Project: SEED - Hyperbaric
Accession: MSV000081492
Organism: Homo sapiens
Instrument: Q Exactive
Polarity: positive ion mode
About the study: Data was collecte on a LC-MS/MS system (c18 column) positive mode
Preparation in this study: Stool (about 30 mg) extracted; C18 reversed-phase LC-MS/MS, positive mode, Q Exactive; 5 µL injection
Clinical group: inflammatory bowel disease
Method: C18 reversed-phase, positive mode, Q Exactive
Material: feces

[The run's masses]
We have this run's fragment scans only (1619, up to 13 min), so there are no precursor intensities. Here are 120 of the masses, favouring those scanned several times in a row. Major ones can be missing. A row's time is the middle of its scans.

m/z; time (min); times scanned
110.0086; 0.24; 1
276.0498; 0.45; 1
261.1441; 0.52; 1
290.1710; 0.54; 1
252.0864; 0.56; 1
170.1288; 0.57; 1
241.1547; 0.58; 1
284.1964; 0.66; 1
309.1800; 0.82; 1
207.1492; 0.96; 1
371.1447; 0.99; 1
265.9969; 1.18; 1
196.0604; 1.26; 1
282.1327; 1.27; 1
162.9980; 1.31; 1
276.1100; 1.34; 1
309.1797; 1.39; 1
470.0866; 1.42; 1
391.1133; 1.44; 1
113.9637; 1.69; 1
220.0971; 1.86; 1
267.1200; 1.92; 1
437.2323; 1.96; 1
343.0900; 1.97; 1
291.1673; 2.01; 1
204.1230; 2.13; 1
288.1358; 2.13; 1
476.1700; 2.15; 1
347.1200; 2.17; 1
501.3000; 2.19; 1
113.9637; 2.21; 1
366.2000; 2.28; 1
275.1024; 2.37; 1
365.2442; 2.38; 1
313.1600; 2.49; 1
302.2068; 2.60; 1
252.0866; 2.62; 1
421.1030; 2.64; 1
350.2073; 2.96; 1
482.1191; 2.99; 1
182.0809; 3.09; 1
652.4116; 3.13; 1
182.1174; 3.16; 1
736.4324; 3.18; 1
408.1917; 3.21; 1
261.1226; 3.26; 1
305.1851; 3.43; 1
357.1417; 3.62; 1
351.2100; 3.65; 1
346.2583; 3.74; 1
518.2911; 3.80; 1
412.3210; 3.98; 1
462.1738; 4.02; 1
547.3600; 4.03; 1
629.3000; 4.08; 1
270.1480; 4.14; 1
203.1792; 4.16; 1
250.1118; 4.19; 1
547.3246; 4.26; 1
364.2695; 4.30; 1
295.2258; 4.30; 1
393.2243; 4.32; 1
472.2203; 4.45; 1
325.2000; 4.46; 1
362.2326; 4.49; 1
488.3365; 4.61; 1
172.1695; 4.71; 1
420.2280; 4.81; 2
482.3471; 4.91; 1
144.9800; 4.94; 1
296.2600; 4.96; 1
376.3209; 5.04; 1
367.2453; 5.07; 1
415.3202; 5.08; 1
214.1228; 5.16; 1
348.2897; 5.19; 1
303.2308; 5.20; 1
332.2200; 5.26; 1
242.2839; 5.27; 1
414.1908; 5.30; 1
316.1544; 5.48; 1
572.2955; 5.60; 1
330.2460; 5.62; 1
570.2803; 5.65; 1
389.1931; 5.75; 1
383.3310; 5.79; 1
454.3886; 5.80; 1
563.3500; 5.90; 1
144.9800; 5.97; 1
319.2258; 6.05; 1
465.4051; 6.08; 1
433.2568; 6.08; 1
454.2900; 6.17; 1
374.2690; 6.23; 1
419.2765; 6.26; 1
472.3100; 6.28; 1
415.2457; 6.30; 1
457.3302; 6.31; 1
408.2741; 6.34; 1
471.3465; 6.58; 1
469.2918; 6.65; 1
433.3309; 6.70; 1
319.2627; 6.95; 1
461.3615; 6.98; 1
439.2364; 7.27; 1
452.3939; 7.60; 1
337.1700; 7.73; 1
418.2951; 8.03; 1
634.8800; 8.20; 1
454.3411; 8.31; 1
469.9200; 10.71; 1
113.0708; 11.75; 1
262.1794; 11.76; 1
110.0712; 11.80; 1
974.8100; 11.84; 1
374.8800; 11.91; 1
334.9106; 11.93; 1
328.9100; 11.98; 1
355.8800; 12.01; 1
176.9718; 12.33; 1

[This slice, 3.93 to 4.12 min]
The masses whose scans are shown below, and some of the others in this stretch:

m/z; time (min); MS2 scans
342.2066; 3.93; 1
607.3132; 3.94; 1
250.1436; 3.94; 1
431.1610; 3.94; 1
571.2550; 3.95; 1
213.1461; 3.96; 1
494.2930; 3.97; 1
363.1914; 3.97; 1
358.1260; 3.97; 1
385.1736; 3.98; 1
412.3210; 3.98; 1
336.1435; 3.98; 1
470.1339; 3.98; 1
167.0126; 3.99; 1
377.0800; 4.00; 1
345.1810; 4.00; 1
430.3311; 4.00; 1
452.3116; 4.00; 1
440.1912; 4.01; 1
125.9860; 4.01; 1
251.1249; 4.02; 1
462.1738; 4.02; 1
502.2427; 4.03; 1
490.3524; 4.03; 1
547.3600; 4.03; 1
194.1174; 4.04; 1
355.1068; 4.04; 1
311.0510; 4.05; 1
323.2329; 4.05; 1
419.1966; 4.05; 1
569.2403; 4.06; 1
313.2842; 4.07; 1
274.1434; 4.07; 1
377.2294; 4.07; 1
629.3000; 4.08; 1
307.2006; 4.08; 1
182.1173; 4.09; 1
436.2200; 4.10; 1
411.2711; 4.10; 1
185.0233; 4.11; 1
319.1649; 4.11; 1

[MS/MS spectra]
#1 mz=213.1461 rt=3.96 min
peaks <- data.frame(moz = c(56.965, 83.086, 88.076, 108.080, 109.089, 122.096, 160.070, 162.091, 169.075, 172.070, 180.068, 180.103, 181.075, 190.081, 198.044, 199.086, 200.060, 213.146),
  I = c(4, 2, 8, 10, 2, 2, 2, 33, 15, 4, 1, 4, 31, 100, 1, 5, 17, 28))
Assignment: No annotation.

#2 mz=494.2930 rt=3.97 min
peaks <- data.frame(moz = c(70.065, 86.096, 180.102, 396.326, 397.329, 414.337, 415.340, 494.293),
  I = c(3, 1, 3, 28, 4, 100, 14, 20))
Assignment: Tentative composition C27H44NO5S+. Confidence 0.74.
Peak assignments: 494.293 = C27H44NO5S+ precursor; 414.337 = C27H44NO2+ loss of SO3; 396.326 = C27H42NO+ loss of H2O4S

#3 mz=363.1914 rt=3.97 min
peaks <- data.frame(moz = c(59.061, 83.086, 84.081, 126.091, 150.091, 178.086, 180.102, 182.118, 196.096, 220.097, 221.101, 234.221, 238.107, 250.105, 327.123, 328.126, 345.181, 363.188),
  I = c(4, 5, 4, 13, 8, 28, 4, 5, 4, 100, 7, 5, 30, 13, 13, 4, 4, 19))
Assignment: C19H27N2O5+; most likely C19H26N2O5 as [M+H]+. No structure assigned. Confidence 0.71.
Peak assignments: 363.188 = C19H27N2O5+ precursor; 345.181 = C19H25N2O4+ loss of H2O; 238.107 = C12H16NO4+ loss of C7H11NO; 220.097 = C12H14NO3+ loss of C7H13NO2; 182.118 = C10H16NO2+ loss of C9H11NO3; 180.102 = C10H14NO2+ loss of C9H13NO3; 178.086 = C10H12NO2+ loss of C9H15NO3; 150.091 = C9H12NO+; 126.091 = C7H12NO+; 84.081 = C5H10N+; 83.086 = C6H11+; 59.061 = C2H7N2+

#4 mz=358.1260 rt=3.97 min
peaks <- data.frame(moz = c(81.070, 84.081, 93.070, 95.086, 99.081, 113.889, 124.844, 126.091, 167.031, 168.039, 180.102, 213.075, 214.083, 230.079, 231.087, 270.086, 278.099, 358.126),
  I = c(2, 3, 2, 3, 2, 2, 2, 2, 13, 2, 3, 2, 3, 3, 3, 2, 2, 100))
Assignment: Tentative composition C17H21NNaO6+. Confidence 0.55.
Peak assignments: 358.126 = C17H21NNaO6+ precursor; 278.099 = C12H17NNaO5+ loss of C5H4O; 270.086 = C14H15NaO4+•; 231.087 = C10H15O6+ loss of C7H6NNa; 230.079 = C11H13NNaO3+ loss of C6H8O3; 214.083 = C11H13NNaO2+ loss of C6H8O4; 213.075 = C10H13O5+ loss of C7H8NNaO; 180.102 = C10H14NO2+ loss of C7H7NaO4; 167.031 = C6H8NaO4+ loss of C11H13NO2; 126.091 = C7H12NO+; 99.081 = C6H11O+; 95.086 = C7H11+; 93.070 = C7H9+; 84.081 = C5H10N+; 81.070 = C6H9+

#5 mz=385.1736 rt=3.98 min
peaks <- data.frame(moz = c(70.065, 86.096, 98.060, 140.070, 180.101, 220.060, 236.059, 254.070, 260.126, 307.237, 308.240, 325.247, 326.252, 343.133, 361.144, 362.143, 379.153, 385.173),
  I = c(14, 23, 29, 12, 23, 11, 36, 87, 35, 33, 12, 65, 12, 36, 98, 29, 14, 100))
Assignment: Comes out with scan 3, and together they fit one molecule, C19H26N2O5, as [M+H]+ there and [M+Na]+ here. The ion is then C19H26N2NaO5+.

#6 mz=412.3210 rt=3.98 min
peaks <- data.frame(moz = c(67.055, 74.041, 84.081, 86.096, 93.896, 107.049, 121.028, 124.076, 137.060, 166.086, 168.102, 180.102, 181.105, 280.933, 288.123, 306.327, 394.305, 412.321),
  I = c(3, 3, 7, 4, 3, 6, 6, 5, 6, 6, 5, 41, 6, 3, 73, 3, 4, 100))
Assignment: Tentative composition C27H42NO2+.

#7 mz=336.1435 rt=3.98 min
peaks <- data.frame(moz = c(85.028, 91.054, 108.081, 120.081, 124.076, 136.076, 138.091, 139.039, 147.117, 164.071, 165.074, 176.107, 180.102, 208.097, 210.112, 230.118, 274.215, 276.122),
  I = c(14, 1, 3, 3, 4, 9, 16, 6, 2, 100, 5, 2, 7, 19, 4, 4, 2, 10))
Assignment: Composition C17H22NO6+; not identified further. Confidence 0.94.
Peak assignments: 276.122 = C15H18NO4+ loss of C2H4O2; 230.118 = C14H16NO2+ loss of C3H6O4; 210.112 = C11H16NO3+ loss of C6H6O3; 208.097 = C11H14NO3+ loss of C6H8O3; 180.102 = C10H14NO2+ loss of C7H8O4; 164.071 = C9H10NO2+ loss of C8H12O4; 139.039 = C7H7O3+ loss of C10H15NO3; 138.091 = C8H12NO+ loss of C9H10O5; 136.076 = C8H10NO+; 124.076 = C7H10NO+; 85.028 = C4H5O2+

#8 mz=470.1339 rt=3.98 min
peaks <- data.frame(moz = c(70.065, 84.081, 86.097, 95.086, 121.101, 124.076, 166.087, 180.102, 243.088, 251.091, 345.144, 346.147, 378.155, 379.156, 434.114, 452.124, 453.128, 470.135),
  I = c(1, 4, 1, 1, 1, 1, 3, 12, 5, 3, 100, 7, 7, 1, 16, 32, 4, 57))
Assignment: Neutral losses: H2O to 452.124, 2 H2O to 434.114.

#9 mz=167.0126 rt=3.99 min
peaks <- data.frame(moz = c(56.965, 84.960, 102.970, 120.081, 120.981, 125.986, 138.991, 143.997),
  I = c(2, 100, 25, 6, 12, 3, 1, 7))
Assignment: Reads as inorganic or metal-containing ion. Confidence 0.80.

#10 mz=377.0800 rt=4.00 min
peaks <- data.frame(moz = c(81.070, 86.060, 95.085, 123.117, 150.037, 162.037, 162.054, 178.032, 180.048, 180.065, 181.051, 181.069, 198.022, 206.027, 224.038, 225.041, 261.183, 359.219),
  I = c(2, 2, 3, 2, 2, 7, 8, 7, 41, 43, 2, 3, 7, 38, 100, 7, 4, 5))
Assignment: Tentative formulas, best first: C17H17N2O6S+, score 0.77. The first would be C17H16N2O6S as [M+H]+. Under C17H17N2O6S+: assigned product ions: 224.038 C10H10NO3S+, 206.027 C10H8NO2S+, 198.022 C8H8NO3S+, 180.065 C9H10NO3+, 180.048 C9H10NOS+, 178.032 C9H8NOS+, 162.054 C9H8NO2+, 162.037 C9H8NS+.

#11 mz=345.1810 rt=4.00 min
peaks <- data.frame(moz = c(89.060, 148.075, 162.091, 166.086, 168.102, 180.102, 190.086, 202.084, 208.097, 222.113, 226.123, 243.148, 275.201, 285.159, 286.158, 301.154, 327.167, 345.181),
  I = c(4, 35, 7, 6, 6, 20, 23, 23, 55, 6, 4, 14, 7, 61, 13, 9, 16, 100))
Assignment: C19H25N2O4+; most likely C19H24N2O4 as [M+H]+. No structure assigned. Confidence 0.84.
Peak assignments: 345.181 = C19H25N2O4+ precursor; 301.154 = C17H21N2O3+ loss of C2H4O; 285.159 = C17H21N2O2+ loss of C2H4O2; 226.123 = C15H16NO+ loss of C4H9NO3; 222.113 = C12H16NO3+ loss of C7H9NO; 208.097 = C11H14NO3+ loss of C8H11NO; 190.086 = C11H12NO2+ loss of C8H13NO2; 180.102 = C10H14NO2+ loss of C9H11NO2; 168.102 = C9H14NO2+ loss of C10H11NO2; 166.086 = C9H12NO2+ loss of C10H13NO2; 162.091 = C10H12NO+ loss of C9H13NO3; 148.075 = C9H10NO+ loss of C10H15NO3

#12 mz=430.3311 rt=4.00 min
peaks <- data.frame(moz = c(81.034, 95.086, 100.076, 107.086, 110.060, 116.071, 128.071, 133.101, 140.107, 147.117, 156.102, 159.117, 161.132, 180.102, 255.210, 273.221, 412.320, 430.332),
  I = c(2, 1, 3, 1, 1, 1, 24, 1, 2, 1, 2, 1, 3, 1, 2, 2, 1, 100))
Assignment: C27H44NO3+; most likely C27H43NO3 as [M+H]+. No structure assigned. Confidence 0.86. Class: Steroids and steroid derivatives.
Peak assignments: 430.332 = C27H44NO3+ precursor; 273.221 = C19H29O+ loss of C8H15NO2; 255.210 = C19H27+ loss of C8H17NO3; 161.132 = C12H17+; 156.102 = C8H14NO2+; 140.107 = C8H14NO+; 128.071 = C6H10NO2+; 100.076 = C5H10NO+; 81.034 = C5H5O+

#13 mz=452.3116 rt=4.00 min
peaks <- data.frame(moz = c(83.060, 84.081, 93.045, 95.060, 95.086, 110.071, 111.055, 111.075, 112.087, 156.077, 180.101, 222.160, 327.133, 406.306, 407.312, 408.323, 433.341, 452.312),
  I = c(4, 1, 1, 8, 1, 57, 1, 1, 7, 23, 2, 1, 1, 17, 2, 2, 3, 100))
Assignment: Elutes with scan 12, and together they fit one molecule, C27H43NO3, as [M+H]+ there and [M+Na]+ here. Without that clue: C24H42N3O5+; most likely C24H41N3O5 as [M+H]+. No structure assigned. Confidence 0.91. Class: Carboxylic acids and derivatives.
Ranked candidates for C24H41N3O5 [M+H]+: O=C(O)CCCCCCCCCCCCCCCCC(=O)NC(Cc1cnc[nH]1)C(=O)O (in silico): 0.09; O=C(CCCCCCCC1OC1CCCCCCCCO)NC(Cc1cnc[nH]1)C(=O)O (in silico): 0.05; not listed: 0.86
Peak assignments: 452.312 = C24H42N3O5+ precursor; 408.323 = C23H42N3O3+ loss of CO2; 406.306 = C23H40N3O3+ loss of CH2O2; 156.077 = C6H10N3O2+; 112.087 = C5H10N3+; 110.071 = C5H8N3+; 95.060 = C5H7N2+; 83.060 = C4H7N2+

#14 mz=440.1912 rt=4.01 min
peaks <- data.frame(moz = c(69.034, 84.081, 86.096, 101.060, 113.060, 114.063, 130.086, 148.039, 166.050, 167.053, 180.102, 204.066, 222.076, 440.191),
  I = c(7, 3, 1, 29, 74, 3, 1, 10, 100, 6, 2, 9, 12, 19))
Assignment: Precursor ion composition C21H30NO9+; no structure assigned.
Peak assignments: 440.191 = C21H30NO9+ precursor; 222.076 = C11H12NO4+; 204.066 = C11H10NO3+; 166.050 = C8H8NO3+; 113.060 = C6H9O2+; 101.060 = C5H9O2+; 69.034 = C4H5O+

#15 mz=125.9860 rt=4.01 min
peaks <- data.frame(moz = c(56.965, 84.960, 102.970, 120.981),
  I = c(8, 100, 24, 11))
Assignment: Reads as calcium adduct ion (CaC3H4NO2+). Confidence 0.65.

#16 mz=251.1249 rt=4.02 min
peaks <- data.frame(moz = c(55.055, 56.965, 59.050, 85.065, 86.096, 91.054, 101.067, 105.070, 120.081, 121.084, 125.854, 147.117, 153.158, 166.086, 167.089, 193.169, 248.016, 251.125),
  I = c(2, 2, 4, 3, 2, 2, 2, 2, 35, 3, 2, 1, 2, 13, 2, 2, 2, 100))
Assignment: Fragments with one fitting formula: 120.081 C8H10N+, 85.065 C5H9O+, 59.050 C3H7O+, 55.055 C4H7+. Often a marker: 120.081 (phenylalanine immonium); isomers are possible.

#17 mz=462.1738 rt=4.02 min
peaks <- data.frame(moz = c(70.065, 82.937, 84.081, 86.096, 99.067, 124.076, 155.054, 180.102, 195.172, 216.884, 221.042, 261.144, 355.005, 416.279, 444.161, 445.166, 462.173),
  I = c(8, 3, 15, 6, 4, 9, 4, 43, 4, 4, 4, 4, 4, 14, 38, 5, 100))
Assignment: Tentative formulas, best first: C21H29NNaO9+, score 0.89. The first would be C21H29NO9 as [M+Na]+. Under C21H29NNaO9+: fragment formulas: 444.161 C21H27NNaO8+, 221.042 C9H10NaO5+, 195.172 C11H24NaO+, 180.102 C10H14NO2+, 124.076 C7H10NO+, 86.096 C5H12N+, 84.081 C5H10N+, 70.065 C4H8N+.

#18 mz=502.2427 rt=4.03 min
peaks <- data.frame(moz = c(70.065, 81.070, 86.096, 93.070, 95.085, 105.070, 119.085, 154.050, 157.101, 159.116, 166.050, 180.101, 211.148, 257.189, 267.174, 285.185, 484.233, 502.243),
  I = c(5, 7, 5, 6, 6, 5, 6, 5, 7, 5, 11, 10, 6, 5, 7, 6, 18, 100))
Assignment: Tentative composition C27H36NO8+. Confidence 0.80.
Peak assignments: 502.243 = C27H36NO8+ precursor; 484.233 = C27H34NO7+ loss of H2O; 285.185 = C19H25O2+; 267.174 = C19H23O+; 257.189 = C18H25O+; 211.148 = C16H19+; 180.101 = C10H14NO2+; 166.050 = C8H8NO3+; 159.116 = C12H15+; 157.101 = C12H13+; 154.050 = C7H8NO3+; 119.085 = C9H11+; 105.070 = C8H9+; 95.085 = C7H11+; 93.070 = C7H9+; 86.096 = C5H12N+; 81.070 = C6H9+; 70.065 = C4H8N+

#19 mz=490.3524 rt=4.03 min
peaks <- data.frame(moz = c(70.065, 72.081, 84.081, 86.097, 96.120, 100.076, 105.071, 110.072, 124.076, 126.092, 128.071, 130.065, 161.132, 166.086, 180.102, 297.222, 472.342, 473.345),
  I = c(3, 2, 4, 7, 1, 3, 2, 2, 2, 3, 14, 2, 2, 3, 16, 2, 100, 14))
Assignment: Composition C29H48NO5+; not identified further. Confidence 0.99.
Peak assignments: 472.342 = C29H46NO4+ loss of H2O; 180.102 = C10H14NO2+; 128.071 = C6H10NO2+; 86.097 = C5H12N+

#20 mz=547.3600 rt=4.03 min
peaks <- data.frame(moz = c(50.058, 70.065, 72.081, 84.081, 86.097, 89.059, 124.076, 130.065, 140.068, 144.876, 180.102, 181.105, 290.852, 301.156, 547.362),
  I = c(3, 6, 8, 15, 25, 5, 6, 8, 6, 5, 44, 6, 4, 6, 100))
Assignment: Fragments with one fitting formula: 130.065 C9H8N+, 124.076 C7H10NO+, 89.059 C4H9O2+, 86.097 C5H12N+, 84.081 C5H10N+, 72.081 C4H10N+, 70.065 C4H8N+. Often a marker: 130.065 (indole methylene), 86.097 (leucine or isoleucine immonium), 84.081 (lysine or pipecolate immonium); isomers are possible.

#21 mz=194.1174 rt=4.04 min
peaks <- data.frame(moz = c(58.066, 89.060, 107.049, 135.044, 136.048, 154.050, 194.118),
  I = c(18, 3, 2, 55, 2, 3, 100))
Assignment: [M]+ of C11H16NO2; best candidate, uncertain: (4-carboxyphenyl)methyl-trimethylazanium, C[N+](C)(C)Cc1ccc(C(=O)O)cc1. Confidence 0.58.
Ranked candidates for C11H16NO2 [M]+: (4-carboxyphenyl)methyl-trimethylazanium, C[N+](C)(C)Cc1ccc(C(=O)O)cc1: 0.58; (3-carboxyphenyl)methyl-trimethylazanium, C[N+](C)(C)Cc1cccc(C(=O)O)c1: 0.06; not listed: 0.36
Peak assignments: 194.118 = C11H16NO2+ precursor; 135.044 = C8H7O2+ loss of C3H9N; 58.066 = C3H8N+ loss of C8H8O2

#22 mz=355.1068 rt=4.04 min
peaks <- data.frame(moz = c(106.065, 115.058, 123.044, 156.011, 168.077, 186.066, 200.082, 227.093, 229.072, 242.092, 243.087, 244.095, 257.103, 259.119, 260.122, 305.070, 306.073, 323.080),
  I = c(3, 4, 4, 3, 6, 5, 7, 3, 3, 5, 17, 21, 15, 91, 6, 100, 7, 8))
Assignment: C14H19N4O5S+; most likely C14H18N4O5S as [M+H]+. No structure assigned. Confidence 0.97.
Peak assignments: 323.080 = C13H15N4O4S+ loss of CH4O; 305.070 = C13H13N4O3S+; 259.119 = C13H15N4O2+ loss of CH4O3S; 257.103 = C13H13N4O2+; 244.095 = C12H12N4O2+•; 243.087 = C12H11N4O2+; 242.092 = C13H12N3O2+; 200.082 = C11H10N3O+ loss of C3H9NO4S; 186.066 = C10H8N3O+ loss of C4H11NO4S; 168.077 = C7H10N3O2+ loss of C7H9NO3S; 123.044 = C7H7O2+; 115.058 = C6H11S+

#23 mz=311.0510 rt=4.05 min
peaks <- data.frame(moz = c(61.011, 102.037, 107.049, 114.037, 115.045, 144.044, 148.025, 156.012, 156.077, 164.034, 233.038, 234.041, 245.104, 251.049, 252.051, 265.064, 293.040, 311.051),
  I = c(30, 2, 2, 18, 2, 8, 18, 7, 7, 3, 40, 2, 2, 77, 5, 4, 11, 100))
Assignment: Tentative formulas, best first: C13H15N2O3S2+, score 0.20. Neutral losses: H2O to 293.040.

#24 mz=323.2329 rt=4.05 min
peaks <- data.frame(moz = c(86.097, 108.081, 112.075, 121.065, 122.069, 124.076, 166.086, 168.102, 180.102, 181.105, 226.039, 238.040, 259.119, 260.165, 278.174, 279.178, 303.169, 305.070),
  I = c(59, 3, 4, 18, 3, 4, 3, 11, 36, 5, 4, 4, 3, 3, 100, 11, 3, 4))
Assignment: Tentative formulas, best first: C18H31N2O3+, score 0.62. The first would be C18H30N2O3 as [M+H]+. Under C18H31N2O3+: peaks explained: 278.174 C16H24NO3+, 180.102 C10H14NO2+, 168.102 C9H14NO2+, 121.065 C8H9O+, 112.075 C6H10NO+, 86.097 C5H12N+. Neutral losses: C2H7N to 278.174.

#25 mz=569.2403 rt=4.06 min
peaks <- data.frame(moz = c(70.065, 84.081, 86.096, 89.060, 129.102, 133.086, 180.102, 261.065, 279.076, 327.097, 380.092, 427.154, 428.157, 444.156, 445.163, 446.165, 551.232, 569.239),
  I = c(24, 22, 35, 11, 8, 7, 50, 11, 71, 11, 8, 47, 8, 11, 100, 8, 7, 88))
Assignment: Fragments with one fitting formula: 129.102 C6H13N2O+, 89.060 C4H9O2+, 86.096 C5H12N+, 84.081 C5H10N+, 70.065 C4H8N+. Often a marker: 86.096 (leucine or isoleucine immonium), 84.081 (lysine or pipecolate immonium), 70.065 (proline immonium); isomers are possible.

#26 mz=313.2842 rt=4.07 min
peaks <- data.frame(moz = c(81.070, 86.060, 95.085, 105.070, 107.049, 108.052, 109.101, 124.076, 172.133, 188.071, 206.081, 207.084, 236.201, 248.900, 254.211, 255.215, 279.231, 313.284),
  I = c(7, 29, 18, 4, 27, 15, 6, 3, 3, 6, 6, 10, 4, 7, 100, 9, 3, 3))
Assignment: Tentative formulas, best first: C18H37N2O2+, score 0.20. Neutral losses: C3H9N to 254.211. Fragments with one fitting formula: 109.101 C8H13+, 107.049 C7H7O+, 95.085 C7H11+, 86.060 C4H8NO+, 81.070 C6H9+.

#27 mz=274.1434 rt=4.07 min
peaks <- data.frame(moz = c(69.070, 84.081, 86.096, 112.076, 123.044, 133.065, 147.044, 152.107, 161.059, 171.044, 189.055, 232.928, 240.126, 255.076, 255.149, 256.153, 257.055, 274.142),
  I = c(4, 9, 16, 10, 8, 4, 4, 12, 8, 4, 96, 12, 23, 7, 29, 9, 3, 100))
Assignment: [M+H]+ of C16H19NO3; best candidate, uncertain: O=C(C=CC=Cc1ccc(O)c(O)c1)N1CCCCC1. Confidence 0.61.
Ranked candidates for C16H19NO3 [M+H]+: O=C(C=CC=Cc1ccc(O)c(O)c1)N1CCCCC1: 0.61; not listed: 0.39
Peak assignments: 274.142 = C16H20NO3+ precursor; 189.055 = C11H9O3+ loss of C5H11N; 171.044 = C11H7O2+ loss of C5H13NO; 161.059 = C10H9O2+ loss of C6H11NO; 152.107 = C9H14NO+ loss of C7H6O2; 147.044 = C9H7O2+ loss of C7H13NO; 123.044 = C7H7O2+ loss of C9H13NO; 112.076 = C6H10NO+ loss of C10H10O2; 86.096 = C5H12N+ loss of C11H8O3; 84.081 = C5H10N+ loss of C11H10O3; 69.070 = C5H9+

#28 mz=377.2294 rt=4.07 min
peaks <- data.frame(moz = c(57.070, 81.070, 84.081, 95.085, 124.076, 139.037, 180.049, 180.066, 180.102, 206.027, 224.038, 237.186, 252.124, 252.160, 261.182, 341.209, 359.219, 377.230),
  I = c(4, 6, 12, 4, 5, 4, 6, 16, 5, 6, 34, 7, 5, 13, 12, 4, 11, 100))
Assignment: Neutral losses: H2O to 359.219, 2 H2O to 341.209. Fragments with one fitting formula: 124.076 C7H10NO+, 95.085 C7H11+, 84.081 C5H10N+, 81.070 C6H9+, 57.070 C4H9+. Often a marker: 84.081 (lysine or pipecolate immonium); isomers are possible.

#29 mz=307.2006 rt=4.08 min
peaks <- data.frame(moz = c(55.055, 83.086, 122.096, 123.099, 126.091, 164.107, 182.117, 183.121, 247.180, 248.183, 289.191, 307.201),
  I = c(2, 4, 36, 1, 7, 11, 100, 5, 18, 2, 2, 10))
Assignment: Tentative composition C17H27N2O3+. Confidence 0.51.
Peak assignments: 307.201 = C17H27N2O3+ precursor; 247.180 = C15H23N2O+ loss of C2H4O2; 182.117 = C10H16NO2+ loss of C7H11NO; 164.107 = C10H14NO+ loss of C7H13NO2; 126.091 = C7H12NO+ loss of C10H15NO2; 122.096 = C8H12N+ loss of C9H15NO3

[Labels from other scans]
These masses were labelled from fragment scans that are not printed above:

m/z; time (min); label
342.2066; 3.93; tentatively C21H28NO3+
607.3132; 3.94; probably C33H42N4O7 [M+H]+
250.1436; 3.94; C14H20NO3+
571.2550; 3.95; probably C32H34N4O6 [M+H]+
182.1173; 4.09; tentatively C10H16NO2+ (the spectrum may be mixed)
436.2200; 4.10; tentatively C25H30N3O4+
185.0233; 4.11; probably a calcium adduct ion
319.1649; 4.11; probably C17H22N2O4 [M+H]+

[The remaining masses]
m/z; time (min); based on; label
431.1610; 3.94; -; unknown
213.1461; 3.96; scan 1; unknown
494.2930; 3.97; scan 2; tentatively C27H44NO5S+
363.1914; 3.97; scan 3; probably C19H26N2O5 [M+H]+
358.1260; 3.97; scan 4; tentatively C17H21NNaO6+
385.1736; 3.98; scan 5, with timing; probably [M+Na]+ of the molecule that gives 363.1914 (C19H26N2O5)
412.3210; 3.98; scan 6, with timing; probably [M+H-H2O]+ of the molecule that gives 430.3311 (C27H43NO3)
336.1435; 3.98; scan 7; C17H22NO6+
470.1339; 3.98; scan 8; unknown
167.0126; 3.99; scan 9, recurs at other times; probably an inorganic or metal-containing ion (perhaps background, or a peak's tail)
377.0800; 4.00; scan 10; unknown
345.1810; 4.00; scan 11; probably C19H24N2O4 [M+H]+
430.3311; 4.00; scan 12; probably C27H43NO3 [M+H]+
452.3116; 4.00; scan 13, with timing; probably C24H41N3O5 [M+H]+, though it may just be [M+Na]+ of the molecule that gives 430.3311 (C27H43NO3)
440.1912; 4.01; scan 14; C21H30NO9+
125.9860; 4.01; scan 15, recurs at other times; probably a calcium adduct ion (perhaps background, or a peak's tail)
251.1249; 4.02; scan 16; unknown
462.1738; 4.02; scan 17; unknown
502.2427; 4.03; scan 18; tentatively C27H36NO8+
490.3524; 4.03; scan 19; C29H48NO5+
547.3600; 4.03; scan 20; unknown
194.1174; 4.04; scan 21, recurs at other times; tentatively (4-carboxyphenyl)methyl-trimethylazanium, C11H16NO2 [M]+, usually a lab contaminant (perhaps background, or a peak's tail)
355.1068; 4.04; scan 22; probably C14H18N4O5S [M+H]+
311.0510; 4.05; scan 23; unknown
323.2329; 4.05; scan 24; unknown
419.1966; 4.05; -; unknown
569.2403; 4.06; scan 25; unknown
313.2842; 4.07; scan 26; unknown
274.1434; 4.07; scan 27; tentatively O=C(C=CC=Cc1ccc(O)c(O)c1)N1CCCCC1, C16H19NO3 [M+H]+
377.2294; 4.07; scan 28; unknown
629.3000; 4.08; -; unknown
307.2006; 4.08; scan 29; tentatively C17H27N2O3+
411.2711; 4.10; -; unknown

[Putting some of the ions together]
- At 3.97 min, 2 masses probably come from one molecule, C19H26N2O5: 363.1914 [M+H]+ and 385.1736 [M+Na]+.
- At 4.00 min, 2 masses probably come from one molecule, C27H43NO3: 430.3311 [M+H]+ and 412.3210 [M+H-H2O]+.